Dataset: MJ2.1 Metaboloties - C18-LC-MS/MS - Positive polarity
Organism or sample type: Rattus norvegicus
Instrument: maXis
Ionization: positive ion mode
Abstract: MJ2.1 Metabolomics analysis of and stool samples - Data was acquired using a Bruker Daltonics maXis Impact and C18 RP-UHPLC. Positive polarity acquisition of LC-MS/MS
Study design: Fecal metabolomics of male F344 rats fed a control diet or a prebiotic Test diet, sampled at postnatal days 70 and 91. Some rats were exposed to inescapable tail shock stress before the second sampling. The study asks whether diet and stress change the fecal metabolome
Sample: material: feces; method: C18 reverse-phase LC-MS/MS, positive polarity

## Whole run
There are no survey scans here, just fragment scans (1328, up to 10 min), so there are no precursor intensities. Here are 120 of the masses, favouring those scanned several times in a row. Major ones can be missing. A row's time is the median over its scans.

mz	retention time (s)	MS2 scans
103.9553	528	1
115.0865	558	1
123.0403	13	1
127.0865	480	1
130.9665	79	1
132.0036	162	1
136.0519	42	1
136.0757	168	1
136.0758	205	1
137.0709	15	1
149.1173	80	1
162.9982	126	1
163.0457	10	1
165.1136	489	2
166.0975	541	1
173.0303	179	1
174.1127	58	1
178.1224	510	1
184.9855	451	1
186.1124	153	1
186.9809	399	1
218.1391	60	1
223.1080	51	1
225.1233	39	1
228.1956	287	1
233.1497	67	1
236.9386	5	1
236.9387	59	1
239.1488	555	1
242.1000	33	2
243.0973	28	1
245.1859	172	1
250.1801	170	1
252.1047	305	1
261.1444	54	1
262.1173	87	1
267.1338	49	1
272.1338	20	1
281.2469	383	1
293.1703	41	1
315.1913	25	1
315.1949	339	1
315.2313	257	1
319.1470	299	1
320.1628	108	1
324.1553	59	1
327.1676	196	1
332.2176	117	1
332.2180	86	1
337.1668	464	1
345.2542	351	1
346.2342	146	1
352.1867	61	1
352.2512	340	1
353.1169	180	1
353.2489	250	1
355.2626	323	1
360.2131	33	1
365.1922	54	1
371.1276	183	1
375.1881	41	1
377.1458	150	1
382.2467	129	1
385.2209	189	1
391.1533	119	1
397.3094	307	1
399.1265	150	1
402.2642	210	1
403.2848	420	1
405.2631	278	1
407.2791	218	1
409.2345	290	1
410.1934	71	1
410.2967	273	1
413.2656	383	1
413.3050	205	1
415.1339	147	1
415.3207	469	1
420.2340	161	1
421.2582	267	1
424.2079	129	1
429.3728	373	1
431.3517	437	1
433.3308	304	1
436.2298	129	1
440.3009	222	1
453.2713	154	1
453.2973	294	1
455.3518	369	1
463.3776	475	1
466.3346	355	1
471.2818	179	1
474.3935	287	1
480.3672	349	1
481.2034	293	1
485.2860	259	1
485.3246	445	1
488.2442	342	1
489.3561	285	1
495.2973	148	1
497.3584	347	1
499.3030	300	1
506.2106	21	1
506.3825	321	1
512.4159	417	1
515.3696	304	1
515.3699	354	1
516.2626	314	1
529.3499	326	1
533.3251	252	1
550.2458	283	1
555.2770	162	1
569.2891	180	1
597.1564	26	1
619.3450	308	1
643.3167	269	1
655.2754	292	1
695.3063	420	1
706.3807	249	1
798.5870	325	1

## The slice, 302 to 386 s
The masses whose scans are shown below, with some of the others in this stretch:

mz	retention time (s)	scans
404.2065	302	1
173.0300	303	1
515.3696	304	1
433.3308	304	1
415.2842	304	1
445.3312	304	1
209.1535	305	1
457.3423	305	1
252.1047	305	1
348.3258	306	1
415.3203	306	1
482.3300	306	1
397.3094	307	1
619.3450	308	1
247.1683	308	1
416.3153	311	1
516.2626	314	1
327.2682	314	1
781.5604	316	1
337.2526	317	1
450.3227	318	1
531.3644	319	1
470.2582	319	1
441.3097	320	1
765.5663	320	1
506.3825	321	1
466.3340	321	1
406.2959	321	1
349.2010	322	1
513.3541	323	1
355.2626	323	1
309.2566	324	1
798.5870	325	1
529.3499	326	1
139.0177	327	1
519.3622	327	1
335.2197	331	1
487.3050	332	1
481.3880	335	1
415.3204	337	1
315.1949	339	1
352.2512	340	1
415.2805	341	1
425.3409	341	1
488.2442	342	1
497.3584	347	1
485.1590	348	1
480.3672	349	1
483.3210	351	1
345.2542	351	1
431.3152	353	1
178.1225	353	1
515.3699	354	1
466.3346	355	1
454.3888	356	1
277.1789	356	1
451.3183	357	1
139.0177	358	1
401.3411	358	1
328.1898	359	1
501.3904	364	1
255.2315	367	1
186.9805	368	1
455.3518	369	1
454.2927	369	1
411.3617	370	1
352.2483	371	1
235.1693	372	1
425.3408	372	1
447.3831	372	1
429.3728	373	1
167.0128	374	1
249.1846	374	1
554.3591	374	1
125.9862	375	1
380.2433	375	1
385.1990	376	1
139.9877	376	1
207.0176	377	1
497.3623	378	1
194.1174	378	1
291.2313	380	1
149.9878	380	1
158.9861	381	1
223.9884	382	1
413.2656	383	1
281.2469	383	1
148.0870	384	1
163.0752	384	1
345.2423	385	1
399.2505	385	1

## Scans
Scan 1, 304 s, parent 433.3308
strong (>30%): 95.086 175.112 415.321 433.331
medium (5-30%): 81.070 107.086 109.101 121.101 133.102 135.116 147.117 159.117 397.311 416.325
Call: Level 3: related to the [M+H-H2O]+ ion of Deoxycholic acid, CC(CCC(=O)O)C1CCC2C3CCC4CC(O)CCC4(C)C3CC(O)C12C, with +C3H6O (+58.0419 Da). That gives C27H45O4+. The formula is firmer than the structure.
Assigned peaks: m/z 433.331 C27H45O4+ precursor | m/z 415.321 C27H43O3+ (loss of H2O) | m/z 397.311 C27H41O2+ (loss of 2 H2O) | m/z 159.117 C12H15+ | m/z 147.117 C11H15+ | m/z 135.116 C10H15+ | m/z 133.102 C10H13+ | m/z 121.101 C9H13+ | m/z 109.101 C8H13+ | m/z 107.086 C8H11+ | m/z 95.086 C7H11+ | m/z 81.070 C6H9+

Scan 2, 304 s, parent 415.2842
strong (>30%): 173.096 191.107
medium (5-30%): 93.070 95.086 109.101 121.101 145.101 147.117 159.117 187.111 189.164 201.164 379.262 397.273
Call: The ion is C26H39O4+.
Assigned peaks: m/z 397.273 C26H37O3+ (loss of H2O) | m/z 379.262 C26H35O2+ (loss of 2 H2O) | m/z 201.164 C15H21+ | m/z 191.107 C12H15O2+ | m/z 189.164 C14H21+ | m/z 187.111 C13H15O+ | m/z 173.096 C12H13O+ | m/z 159.117 C12H15+ | m/z 147.117 C11H15+ | m/z 145.101 C11H13+ | m/z 121.101 C9H13+ | m/z 109.101 C8H13+ | m/z 95.086 C7H11+ | m/z 93.070 C7H9+

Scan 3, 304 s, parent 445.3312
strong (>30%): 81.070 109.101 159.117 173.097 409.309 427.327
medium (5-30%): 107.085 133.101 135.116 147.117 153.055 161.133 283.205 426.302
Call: The ion is C28H45O4+. Class: Steroids and steroid derivatives.
Assigned peaks: m/z 409.309 C28H41O2+ (loss of 2 H2O) | m/z 283.205 C20H27O+ | m/z 173.097 C12H13O+ | m/z 161.133 C12H17+ | m/z 159.117 C12H15+ | m/z 153.055 C8H9O3+ | m/z 147.117 C11H15+ | m/z 135.116 C10H15+ | m/z 133.101 C10H13+ | m/z 109.101 C8H13+ | m/z 107.085 C8H11+ | m/z 81.070 C6H9+

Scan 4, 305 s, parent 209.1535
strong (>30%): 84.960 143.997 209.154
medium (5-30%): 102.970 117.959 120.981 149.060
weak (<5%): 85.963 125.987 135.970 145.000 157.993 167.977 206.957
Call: Best ion formula, uncertain: C13H21O2+. The call may need more than this one scan. Some main peaks are unassigned, so the spectrum may be mixed.

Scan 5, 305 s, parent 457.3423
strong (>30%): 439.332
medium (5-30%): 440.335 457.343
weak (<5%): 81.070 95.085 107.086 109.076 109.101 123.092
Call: Ion C28H45N2O3+, likely [M+H]+ of C28H44N2O3; structure open.
Assigned peaks: m/z 457.343 C28H45N2O3+ precursor | m/z 439.332 C28H43N2O2+ (loss of H2O) | m/z 109.076 C6H9N2+

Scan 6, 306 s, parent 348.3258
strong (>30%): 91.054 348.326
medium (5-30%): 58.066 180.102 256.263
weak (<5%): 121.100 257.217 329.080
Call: The ion is C23H42NO+. Class: Benzene and substituted derivatives.
Assigned peaks: m/z 348.326 C23H42NO+ precursor | m/z 256.263 C16H34NO+ (loss of C7H8) | m/z 91.054 C7H7+ | m/z 58.066 C3H8N+

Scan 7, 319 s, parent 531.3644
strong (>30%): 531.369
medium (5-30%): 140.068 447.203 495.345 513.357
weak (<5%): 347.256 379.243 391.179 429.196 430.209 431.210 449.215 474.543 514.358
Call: The ion is C30H52NaO6+. This scan alone may not settle the call.

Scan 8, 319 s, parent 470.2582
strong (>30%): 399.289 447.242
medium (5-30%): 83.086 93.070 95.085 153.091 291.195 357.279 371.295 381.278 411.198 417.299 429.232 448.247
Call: Small ions: 95.085 C7H11+, 93.070 C7H9+, 83.086 C6H11+.

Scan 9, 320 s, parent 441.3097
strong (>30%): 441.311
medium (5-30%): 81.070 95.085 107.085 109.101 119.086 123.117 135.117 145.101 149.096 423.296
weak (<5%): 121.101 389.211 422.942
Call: Small ions: 145.101 C11H13+, 135.117 C10H15+, 123.117 C9H15+, 121.101 C9H13+, 119.086 C9H11+, 109.101 C8H13+, 107.085 C8H11+, 95.085 C7H11+, 81.070 C6H9+.

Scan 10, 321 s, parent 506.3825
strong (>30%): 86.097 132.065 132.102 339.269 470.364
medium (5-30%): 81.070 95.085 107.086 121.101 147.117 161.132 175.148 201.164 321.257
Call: Tentatively leucinodeoxycholic acid, CC(C)CC(NC(=O)CCC(C)C1CCC2C3CCC4CC(O)CCC4(C)C3CC(O)C12C)C(=O)O or a related isomer (C30H51NO5, [M+H]+). Class: Steroids and steroid derivatives.
Assigned peaks: m/z 470.364 C30H48NO3+ (loss of 2 H2O) | m/z 201.164 C15H21+ | m/z 175.148 C13H19+ | m/z 161.132 C12H17+ | m/z 147.117 C11H15+ | m/z 132.102 C6H14NO2+ | m/z 132.065 C5H10NO3+ | m/z 121.101 C9H13+ | m/z 107.086 C8H11+ | m/z 95.085 C7H11+ | m/z 86.097 C5H12N+ | m/z 81.070 C6H9+
Structure candidates for C30H51NO5 [M+H]+, most likely first: leucinodeoxycholic acid, CC(C)CC(NC(=O)CCC(C)C1CCC2C3CCC4CC(O)CCC4(C)C3CC(O)C12C)C(=O)O (0.30) | Ile-DCA, CCC(C)C(NC(=O)CCC(C)C1CCC2C3CCC4CC(O)CCC4(C)C3CC(O)C12C)C(=O)O (0.11) | Leucine conjugated chenodeoxycholic acid, CC(C)CC(NC(=O)CCC(C)C1CCC2C3C(O)CC4CC(O)CCC4(C)C3CCC12C)C(=O)O (0.03) | other (0.56)

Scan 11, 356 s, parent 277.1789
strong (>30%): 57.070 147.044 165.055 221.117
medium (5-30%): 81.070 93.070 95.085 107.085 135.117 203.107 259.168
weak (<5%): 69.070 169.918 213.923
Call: The ion is C17H25O3+. Class: Cinnamic acids and derivatives.
Assigned peaks: m/z 221.117 C13H17O3+ (loss of C4H8) | m/z 203.107 C13H15O2+ (loss of C4H10O) | m/z 165.055 C9H9O3+ | m/z 147.044 C9H7O2+ | m/z 135.117 C10H15+ | m/z 107.085 C8H11+ | m/z 95.085 C7H11+ | m/z 93.070 C7H9+ | m/z 81.070 C6H9+ | m/z 69.070 C5H9+ | m/z 57.070 C4H9+

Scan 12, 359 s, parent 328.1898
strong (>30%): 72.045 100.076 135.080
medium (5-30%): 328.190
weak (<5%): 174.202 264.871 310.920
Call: The ion is C20H26NO3+.
Assigned peaks: m/z 328.190 C20H26NO3+ precursor | m/z 135.080 C9H11O+ | m/z 100.076 C5H10NO+ | m/z 72.045 C3H6NO+

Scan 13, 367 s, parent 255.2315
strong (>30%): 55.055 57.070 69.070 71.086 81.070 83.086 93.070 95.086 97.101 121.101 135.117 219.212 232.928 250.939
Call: The ion is C16H31O2+.
Assigned peaks: m/z 219.212 C16H27+ (loss of 2 H2O) | m/z 135.117 C10H15+ | m/z 121.101 C9H13+ | m/z 97.101 C7H13+ | m/z 95.086 C7H11+ | m/z 93.070 C7H9+ | m/z 83.086 C6H11+ | m/z 81.070 C6H9+ | m/z 71.086 C5H11+ | m/z 69.070 C5H9+ | m/z 57.070 C4H9+ | m/z 55.055 C4H7+

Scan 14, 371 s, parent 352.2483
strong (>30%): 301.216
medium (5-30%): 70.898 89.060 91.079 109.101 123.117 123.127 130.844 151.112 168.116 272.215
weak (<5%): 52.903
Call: Ion C20H34NO4+, likely [M+NH4]+ of C20H30O4; structure open.

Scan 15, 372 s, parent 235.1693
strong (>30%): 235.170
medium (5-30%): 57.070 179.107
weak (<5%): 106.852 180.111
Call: Tentatively 3,5-Ditert-butyl-4-hydroxybenzaldehyde, CC(C)(C)c1cc(C=O)cc(C(C)(C)C)c1O (C15H22O2, [M+H]+).
Assigned peaks: m/z 235.170 C15H23O2+ precursor | m/z 179.107 C11H15O2+ (loss of C4H8) | m/z 57.070 C4H9+
Structure candidates for C15H22O2 [M+H]+, most likely first: 3,5-Ditert-butyl-4-hydroxybenzaldehyde, CC(C)(C)c1cc(C=O)cc(C(C)(C)C)c1O (0.56) | 3,5-Di-tert-butylsalicylaldehyde, CC(C)(C)c1cc(C=O)c(O)c(C(C)(C)C)c1 (0.19) | 3,5-Di-tert-butylbenzoic acid, CC(C)(C)c1cc(C(=O)O)cc(C(C)(C)C)c1 (0.03) | other (0.22)

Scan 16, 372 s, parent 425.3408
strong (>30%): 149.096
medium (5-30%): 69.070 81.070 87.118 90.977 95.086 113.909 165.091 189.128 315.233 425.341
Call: Ion C29H45O2+, likely [M+H]+ of C29H44O2; structure open. Class: Prenol lipids.
Assigned peaks: m/z 425.341 C29H45O2+ precursor | m/z 315.233 C21H31O2+ | m/z 189.128 C13H17O+ | m/z 165.091 C10H13O2+ | m/z 149.096 C10H13O+ | m/z 95.086 C7H11+ | m/z 81.070 C6H9+ | m/z 69.070 C5H9+
Structure candidates for C29H44O2 [M+H]+, most likely first: alpha-Tocotrienol, CC(C)=CCCC(C)=CCCC(C)=CCCC1(C)CCc2c(C)c(O)c(C)c(C)c2O1 (0.50) | CC(=CCCC(C)=CCCC(C)=CCCC1(C)CCc2c(C)cc(C)c(C)c2O1)CO (in silico) (0.04) | other (0.46)

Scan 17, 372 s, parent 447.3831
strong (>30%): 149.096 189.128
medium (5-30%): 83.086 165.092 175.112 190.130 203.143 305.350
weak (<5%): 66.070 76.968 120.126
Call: Ion C29H51O3+, likely [M+H]+ of C29H50O3; structure open.
Assigned peaks: m/z 203.143 C14H19O+ | m/z 189.128 C13H17O+ | m/z 175.112 C12H15O+ | m/z 165.092 C10H13O2+ | m/z 149.096 C10H13O+ | m/z 83.086 C6H11+
Structure candidates for C29H50O3 [M+H]+, most likely first: 13-hydroxy-alpha-tocopherol, Cc1c(C)c2c(c(C)c1O)CCC(C)(CCCC(C)CCCC(C)CCCC(C)CO)O2 (0.07) | Cc1c(C)c2c(c(C)c1O)CCC(C)(CCCC(C)CCCC(C)CCCC(C)(C)O)O2 (0.05) | Tocopherylquinone, CC1=C(C)C(=O)C(CCC(C)(O)CCCC(C)CCCC(C)CCCC(C)C)=C(C)C1=O (0.03) | other (0.85)

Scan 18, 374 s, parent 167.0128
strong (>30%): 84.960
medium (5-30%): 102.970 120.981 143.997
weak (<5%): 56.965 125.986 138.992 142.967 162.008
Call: Likely inorganic or metal-containing ion.

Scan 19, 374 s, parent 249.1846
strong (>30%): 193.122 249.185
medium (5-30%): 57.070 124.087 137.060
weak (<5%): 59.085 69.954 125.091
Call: [M+H]+ of C16H24O2, probably 3',5'-Bis(tert-butyl)-4'-hydroxyacetophenone, CC(=O)c1cc(C(C)(C)C)c(O)c(C(C)(C)C)c1.
Assigned peaks: m/z 249.185 C16H25O2+ precursor | m/z 193.122 C12H17O2+ (piece *c1cc(C(C)=O)cc(C(C)(C)C)c1O) | m/z 137.060 C8H9O2+ | m/z 59.085 C4H11+ (piece *C(C)(C)C) | m/z 57.070 C4H9+ (piece *C(C)(C)C)
Structure candidates for C16H24O2 [M+H]+, most likely first: 3',5'-Bis(tert-butyl)-4'-hydroxyacetophenone, CC(=O)c1cc(C(C)(C)C)c(O)c(C(C)(C)C)c1 (0.75) | 1-(3,5-ditert-butyl-2-hydroxyphenyl)ethanone, CC(=O)c1cc(C(C)(C)C)cc(C(C)(C)C)c1O (0.03) | 7-tert-butyl-2,2,8-trimethyl-3,4-dihydrochromen-6-ol, Cc1c2c(cc(O)c1C(C)(C)C)CCC(C)(C)O2 (0.03) | other (0.19)

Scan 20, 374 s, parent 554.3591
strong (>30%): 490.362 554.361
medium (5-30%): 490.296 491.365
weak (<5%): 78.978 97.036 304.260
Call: Candidate ion formulas, none certain: C32H48N3O5+ 0.11.

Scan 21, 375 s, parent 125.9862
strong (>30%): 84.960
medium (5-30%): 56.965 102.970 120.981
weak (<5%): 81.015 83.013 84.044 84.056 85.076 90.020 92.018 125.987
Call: Probably not a sample metabolite as such: calcium adduct ion, CaC3H4NO2+.

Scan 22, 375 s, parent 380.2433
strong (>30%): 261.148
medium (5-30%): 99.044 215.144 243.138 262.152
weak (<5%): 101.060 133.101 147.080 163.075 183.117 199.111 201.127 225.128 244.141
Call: Ion C21H34NO5+, likely [M+NH4]+ of C21H30O5; structure open.
Assigned peaks: m/z 261.148 C16H21O3+ | m/z 215.144 C15H19O+ | m/z 99.044 C5H7O2+

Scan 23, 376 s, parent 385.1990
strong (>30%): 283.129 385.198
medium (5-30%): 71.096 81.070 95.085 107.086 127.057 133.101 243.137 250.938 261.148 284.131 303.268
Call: Elutes with scan 22, and together they fit one molecule, C21H30O5, as [M+NH4]+ there and [M+Na]+ here. The ion is then C21H30NaO5+.
Assigned peaks: m/z 385.198 C21H30NaO5+ precursor | m/z 283.129 C16H20NaO3+ | m/z 261.148 C16H21O3+ | m/z 243.137 C16H19O2+ | m/z 133.101 C10H13+ | m/z 107.086 C8H11+ | m/z 95.085 C7H11+ | m/z 81.070 C6H9+

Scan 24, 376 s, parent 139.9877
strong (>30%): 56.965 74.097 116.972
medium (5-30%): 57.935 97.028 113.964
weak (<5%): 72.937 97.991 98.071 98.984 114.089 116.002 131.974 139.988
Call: Likely inorganic or metal-containing ion.

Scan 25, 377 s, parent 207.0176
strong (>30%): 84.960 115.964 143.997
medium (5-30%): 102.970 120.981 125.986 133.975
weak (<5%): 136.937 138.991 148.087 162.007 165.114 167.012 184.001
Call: Likely inorganic or metal-containing ion.

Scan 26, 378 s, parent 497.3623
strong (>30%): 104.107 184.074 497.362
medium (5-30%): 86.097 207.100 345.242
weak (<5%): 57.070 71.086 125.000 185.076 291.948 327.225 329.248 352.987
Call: Small ions: 104.107 C5H14NO+, 86.097 C5H12N+, 71.086 C5H11+, 57.070 C4H9+. Possible markers: 104.107 (choline).

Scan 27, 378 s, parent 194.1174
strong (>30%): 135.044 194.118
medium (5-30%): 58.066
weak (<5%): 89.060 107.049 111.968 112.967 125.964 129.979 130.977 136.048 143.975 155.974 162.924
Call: Tentatively (4-carboxyphenyl)methyl-trimethylazanium, C[N+](C)(C)Cc1ccc(C(=O)O)cc1 (C11H16NO2, [M]+).
Assigned peaks: m/z 194.118 C11H16NO2+ precursor | m/z 135.044 C8H7O2+ (loss of C3H9N) | m/z 107.049 C7H7O+ (loss of C4H9NO) | m/z 58.066 C3H8N+
Structure candidates for C11H16NO2 [M]+, most likely first: (4-carboxyphenyl)methyl-trimethylazanium, C[N+](C)(C)Cc1ccc(C(=O)O)cc1 (0.58) | (3-carboxyphenyl)methyl-trimethylazanium, C[N+](C)(C)Cc1cccc(C(=O)O)c1 (0.06) | other (0.36)

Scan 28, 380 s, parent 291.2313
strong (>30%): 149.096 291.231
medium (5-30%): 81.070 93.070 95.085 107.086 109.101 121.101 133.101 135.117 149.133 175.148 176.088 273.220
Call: The ion is C19H31O2+.
Assigned peaks: m/z 291.231 C19H31O2+ precursor | m/z 273.220 C19H29O+ (loss of H2O) | m/z 175.148 C13H19+ | m/z 149.133 C11H17+ | m/z 149.096 C10H13O+ | m/z 135.117 C10H15+ | m/z 133.101 C10H13+ | m/z 121.101 C9H13+ | m/z 109.101 C8H13+ | m/z 107.086 C8H11+ | m/z 95.085 C7H11+ | m/z 93.070 C7H9+ | m/z 81.070 C6H9+
Structure candidates for C19H30O2 [M+H]+, most likely first: 4-Androstenediol, CC12CCC(O)C=C1CCC1C2CCC2(C)C(O)CCC12 (0.26) | CC(=C1CCCC1(C)C)C1CCC2C(=O)OCC2C1(C)C (0.04) | other (0.70)

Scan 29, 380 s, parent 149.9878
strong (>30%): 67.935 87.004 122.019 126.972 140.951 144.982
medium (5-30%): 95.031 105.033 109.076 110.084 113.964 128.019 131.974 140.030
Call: Likely inorganic or metal-containing ion. This scan alone may not settle the call.

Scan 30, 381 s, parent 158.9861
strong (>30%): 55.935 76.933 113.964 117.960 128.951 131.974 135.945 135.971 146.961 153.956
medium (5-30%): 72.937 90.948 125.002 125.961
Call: Likely inorganic or metal-containing ion.

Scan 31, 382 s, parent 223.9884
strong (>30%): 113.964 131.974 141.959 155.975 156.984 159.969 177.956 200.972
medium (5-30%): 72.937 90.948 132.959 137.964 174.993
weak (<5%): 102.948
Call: Likely inorganic or metal-containing ion.

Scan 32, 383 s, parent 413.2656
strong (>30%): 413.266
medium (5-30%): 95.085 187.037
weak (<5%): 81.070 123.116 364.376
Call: Best ion formula, uncertain: C24H38NaO4+. This scan alone may not settle the call.
Assigned peaks: m/z 413.266 C24H38NaO4+ precursor | m/z 187.037 C9H8NaO3+ | m/z 123.116 C9H15+ | m/z 95.085 C7H11+ | m/z 81.070 C6H9+
Structure candidates for C24H38O4 [M+Na]+, most likely first: 3a,7k-chenodeoxy-cholic-acid, CC(CCC(=O)O)C1CCC2C3C(=O)CC4CC(O)CCC4(C)C3CCC12C (0.27) | 12-Ketolithocholic acid, CC(CCC(=O)O)C1CCC2C3CCC4CC(O)CCC4(C)C3CC(=O)C12C (0.05) | 12alpha-hydroxy-3-oxo-5beta-cholan-24-oate, CC(CCC(=O)O)C1CCC2C3CCC4CC(=O)CCC4(C)C3CC(O)C12C (0.03) | other (0.65)

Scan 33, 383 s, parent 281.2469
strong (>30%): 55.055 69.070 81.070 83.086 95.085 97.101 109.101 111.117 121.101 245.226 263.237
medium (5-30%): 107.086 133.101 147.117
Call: The ion is C18H33O2+. Class: Fatty Acyls.
Assigned peaks: m/z 263.237 C18H31O+ (loss of H2O) | m/z 245.226 C18H29+ (loss of 2 H2O) | m/z 147.117 C11H15+ | m/z 133.101 C10H13+ | m/z 121.101 C9H13+ | m/z 111.117 C8H15+ | m/z 109.101 C8H13+ | m/z 107.086 C8H11+ | m/z 97.101 C7H13+ | m/z 95.085 C7H11+ | m/z 83.086 C6H11+ | m/z 81.070 C6H9+ | m/z 69.070 C5H9+ | m/z 55.055 C4H7+

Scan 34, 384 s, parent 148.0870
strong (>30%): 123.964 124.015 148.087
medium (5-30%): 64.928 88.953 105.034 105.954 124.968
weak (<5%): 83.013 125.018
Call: Best ion formula, uncertain: C8H10N3+. This ion alone may not settle the call. Some main peaks are unassigned, so the spectrum may be mixed.

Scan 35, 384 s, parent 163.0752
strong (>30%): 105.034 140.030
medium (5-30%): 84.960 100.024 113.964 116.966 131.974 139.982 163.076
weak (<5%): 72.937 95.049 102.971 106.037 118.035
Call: The ion is C10H11O2+.

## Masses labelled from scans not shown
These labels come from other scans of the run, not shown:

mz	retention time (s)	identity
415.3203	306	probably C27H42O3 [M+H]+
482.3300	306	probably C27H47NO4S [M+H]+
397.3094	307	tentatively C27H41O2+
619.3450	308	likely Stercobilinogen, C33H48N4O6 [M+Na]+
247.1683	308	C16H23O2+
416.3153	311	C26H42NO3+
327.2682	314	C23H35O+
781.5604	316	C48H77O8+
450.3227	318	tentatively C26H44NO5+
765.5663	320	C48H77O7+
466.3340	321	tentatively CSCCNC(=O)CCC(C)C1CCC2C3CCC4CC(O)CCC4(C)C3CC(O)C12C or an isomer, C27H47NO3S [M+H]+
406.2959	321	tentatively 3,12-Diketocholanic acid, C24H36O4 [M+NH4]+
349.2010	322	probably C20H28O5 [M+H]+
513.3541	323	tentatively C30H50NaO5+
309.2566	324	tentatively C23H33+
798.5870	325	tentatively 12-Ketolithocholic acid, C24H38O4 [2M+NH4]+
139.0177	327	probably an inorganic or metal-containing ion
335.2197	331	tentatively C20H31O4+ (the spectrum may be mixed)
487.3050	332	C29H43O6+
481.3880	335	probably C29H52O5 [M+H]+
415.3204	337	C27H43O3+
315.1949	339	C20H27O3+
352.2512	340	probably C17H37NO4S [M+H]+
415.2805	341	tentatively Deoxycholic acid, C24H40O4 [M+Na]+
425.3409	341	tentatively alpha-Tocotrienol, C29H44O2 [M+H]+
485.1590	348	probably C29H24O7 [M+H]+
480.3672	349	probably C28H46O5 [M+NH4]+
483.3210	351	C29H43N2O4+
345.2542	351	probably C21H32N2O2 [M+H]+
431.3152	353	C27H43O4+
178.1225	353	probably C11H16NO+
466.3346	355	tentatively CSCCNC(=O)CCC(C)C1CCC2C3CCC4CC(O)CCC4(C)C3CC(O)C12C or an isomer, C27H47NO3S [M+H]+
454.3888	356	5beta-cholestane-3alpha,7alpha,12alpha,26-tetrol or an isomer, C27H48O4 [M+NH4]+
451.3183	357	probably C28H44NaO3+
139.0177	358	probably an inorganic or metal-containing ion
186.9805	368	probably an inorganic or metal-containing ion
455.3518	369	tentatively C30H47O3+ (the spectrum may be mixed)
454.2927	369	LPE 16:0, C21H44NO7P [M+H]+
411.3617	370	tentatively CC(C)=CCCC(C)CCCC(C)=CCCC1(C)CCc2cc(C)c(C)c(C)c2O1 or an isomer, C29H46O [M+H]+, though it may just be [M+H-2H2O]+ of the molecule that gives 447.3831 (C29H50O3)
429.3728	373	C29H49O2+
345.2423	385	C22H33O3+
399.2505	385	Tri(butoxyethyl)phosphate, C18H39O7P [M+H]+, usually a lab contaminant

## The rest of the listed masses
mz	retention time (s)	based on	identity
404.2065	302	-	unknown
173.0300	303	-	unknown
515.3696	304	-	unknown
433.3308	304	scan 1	C27H45O4+
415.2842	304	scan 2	C26H39O4+
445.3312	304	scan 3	C28H45O4+
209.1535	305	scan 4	tentatively C13H21O2+ (the spectrum may be mixed)
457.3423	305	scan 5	probably C28H44N2O3 [M+H]+
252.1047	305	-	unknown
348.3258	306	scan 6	C23H42NO+
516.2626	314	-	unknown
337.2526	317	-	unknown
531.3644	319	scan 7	probably C30H52NaO6+
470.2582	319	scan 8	unknown
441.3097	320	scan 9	unknown
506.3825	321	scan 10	tentatively leucinodeoxycholic acid or an isomer, C30H51NO5 [M+H]+
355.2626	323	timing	probably [M+H-2H2O]+ of the molecule that gives 798.5870 (tentatively 12-Ketolithocholic acid)
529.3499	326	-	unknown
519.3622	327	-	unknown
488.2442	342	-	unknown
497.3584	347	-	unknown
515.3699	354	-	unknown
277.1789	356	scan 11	C17H25O3+
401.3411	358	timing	probably [M+H-2H2O]+ of the molecule that gives 454.3888 (C27H48O4)
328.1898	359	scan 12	C20H26NO3+
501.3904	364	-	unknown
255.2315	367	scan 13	C16H31O2+
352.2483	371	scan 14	probably C20H30O4 [M+NH4]+
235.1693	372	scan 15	tentatively 3,5-Ditert-butyl-4-hydroxybenzaldehyde, C15H22O2 [M+H]+, usually a lab contaminant
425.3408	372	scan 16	probably C29H44O2 [M+H]+
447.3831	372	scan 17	probably C29H50O3 [M+H]+
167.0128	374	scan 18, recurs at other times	probably an inorganic or metal-containing ion (perhaps background, or a peak's tail)
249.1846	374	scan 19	likely 3',5'-Bis(tert-butyl)-4'-hydroxyacetophenone, C16H24O2 [M+H]+, usually a lab contaminant
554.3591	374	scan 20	unknown
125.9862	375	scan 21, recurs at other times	probably a calcium adduct ion (perhaps background, or a peak's tail)
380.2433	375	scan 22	probably C21H30O5 [M+NH4]+
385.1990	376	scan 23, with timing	probably [M+Na]+ of the molecule that gives 380.2433 (C21H30O5)
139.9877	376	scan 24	probably an inorganic or metal-containing ion
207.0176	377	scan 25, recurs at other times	probably an inorganic or metal-containing ion (perhaps background, or a peak's tail)
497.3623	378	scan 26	unknown
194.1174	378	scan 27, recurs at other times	tentatively (4-carboxyphenyl)methyl-trimethylazanium, C11H16NO2 [M]+, usually a lab contaminant (perhaps background, or a peak's tail)
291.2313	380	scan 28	C19H31O2+
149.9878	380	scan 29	probably an inorganic or metal-containing ion
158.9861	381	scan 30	probably an inorganic or metal-containing ion
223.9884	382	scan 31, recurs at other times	probably an inorganic or metal-containing ion (perhaps background, or a peak's tail)
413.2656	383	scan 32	tentatively C24H38NaO4+
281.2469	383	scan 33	C18H33O2+
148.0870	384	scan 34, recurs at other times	tentatively C8H10N3+ (the spectrum may be mixed) (perhaps background, or a peak's tail)
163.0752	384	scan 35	probably C10H11O2+

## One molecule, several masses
- At 325 s, 2 masses probably come from one molecule, tentatively 12-Ketolithocholic acid (C24H38O4): 798.5870 [2M+NH4]+ and 355.2626 [M+H-2H2O]+.
- At 356 s, 2 masses probably come from one molecule, 5beta-cholestane-3alpha,7alpha,12alpha,26-tetrol or an isomer (C27H48O4): 454.3888 [M+NH4]+ and 401.3411 [M+H-2H2O]+.
- At 375 s, 2 masses probably come from one molecule, C21H30O5: 380.2433 [M+NH4]+ and 385.1990 [M+Na]+.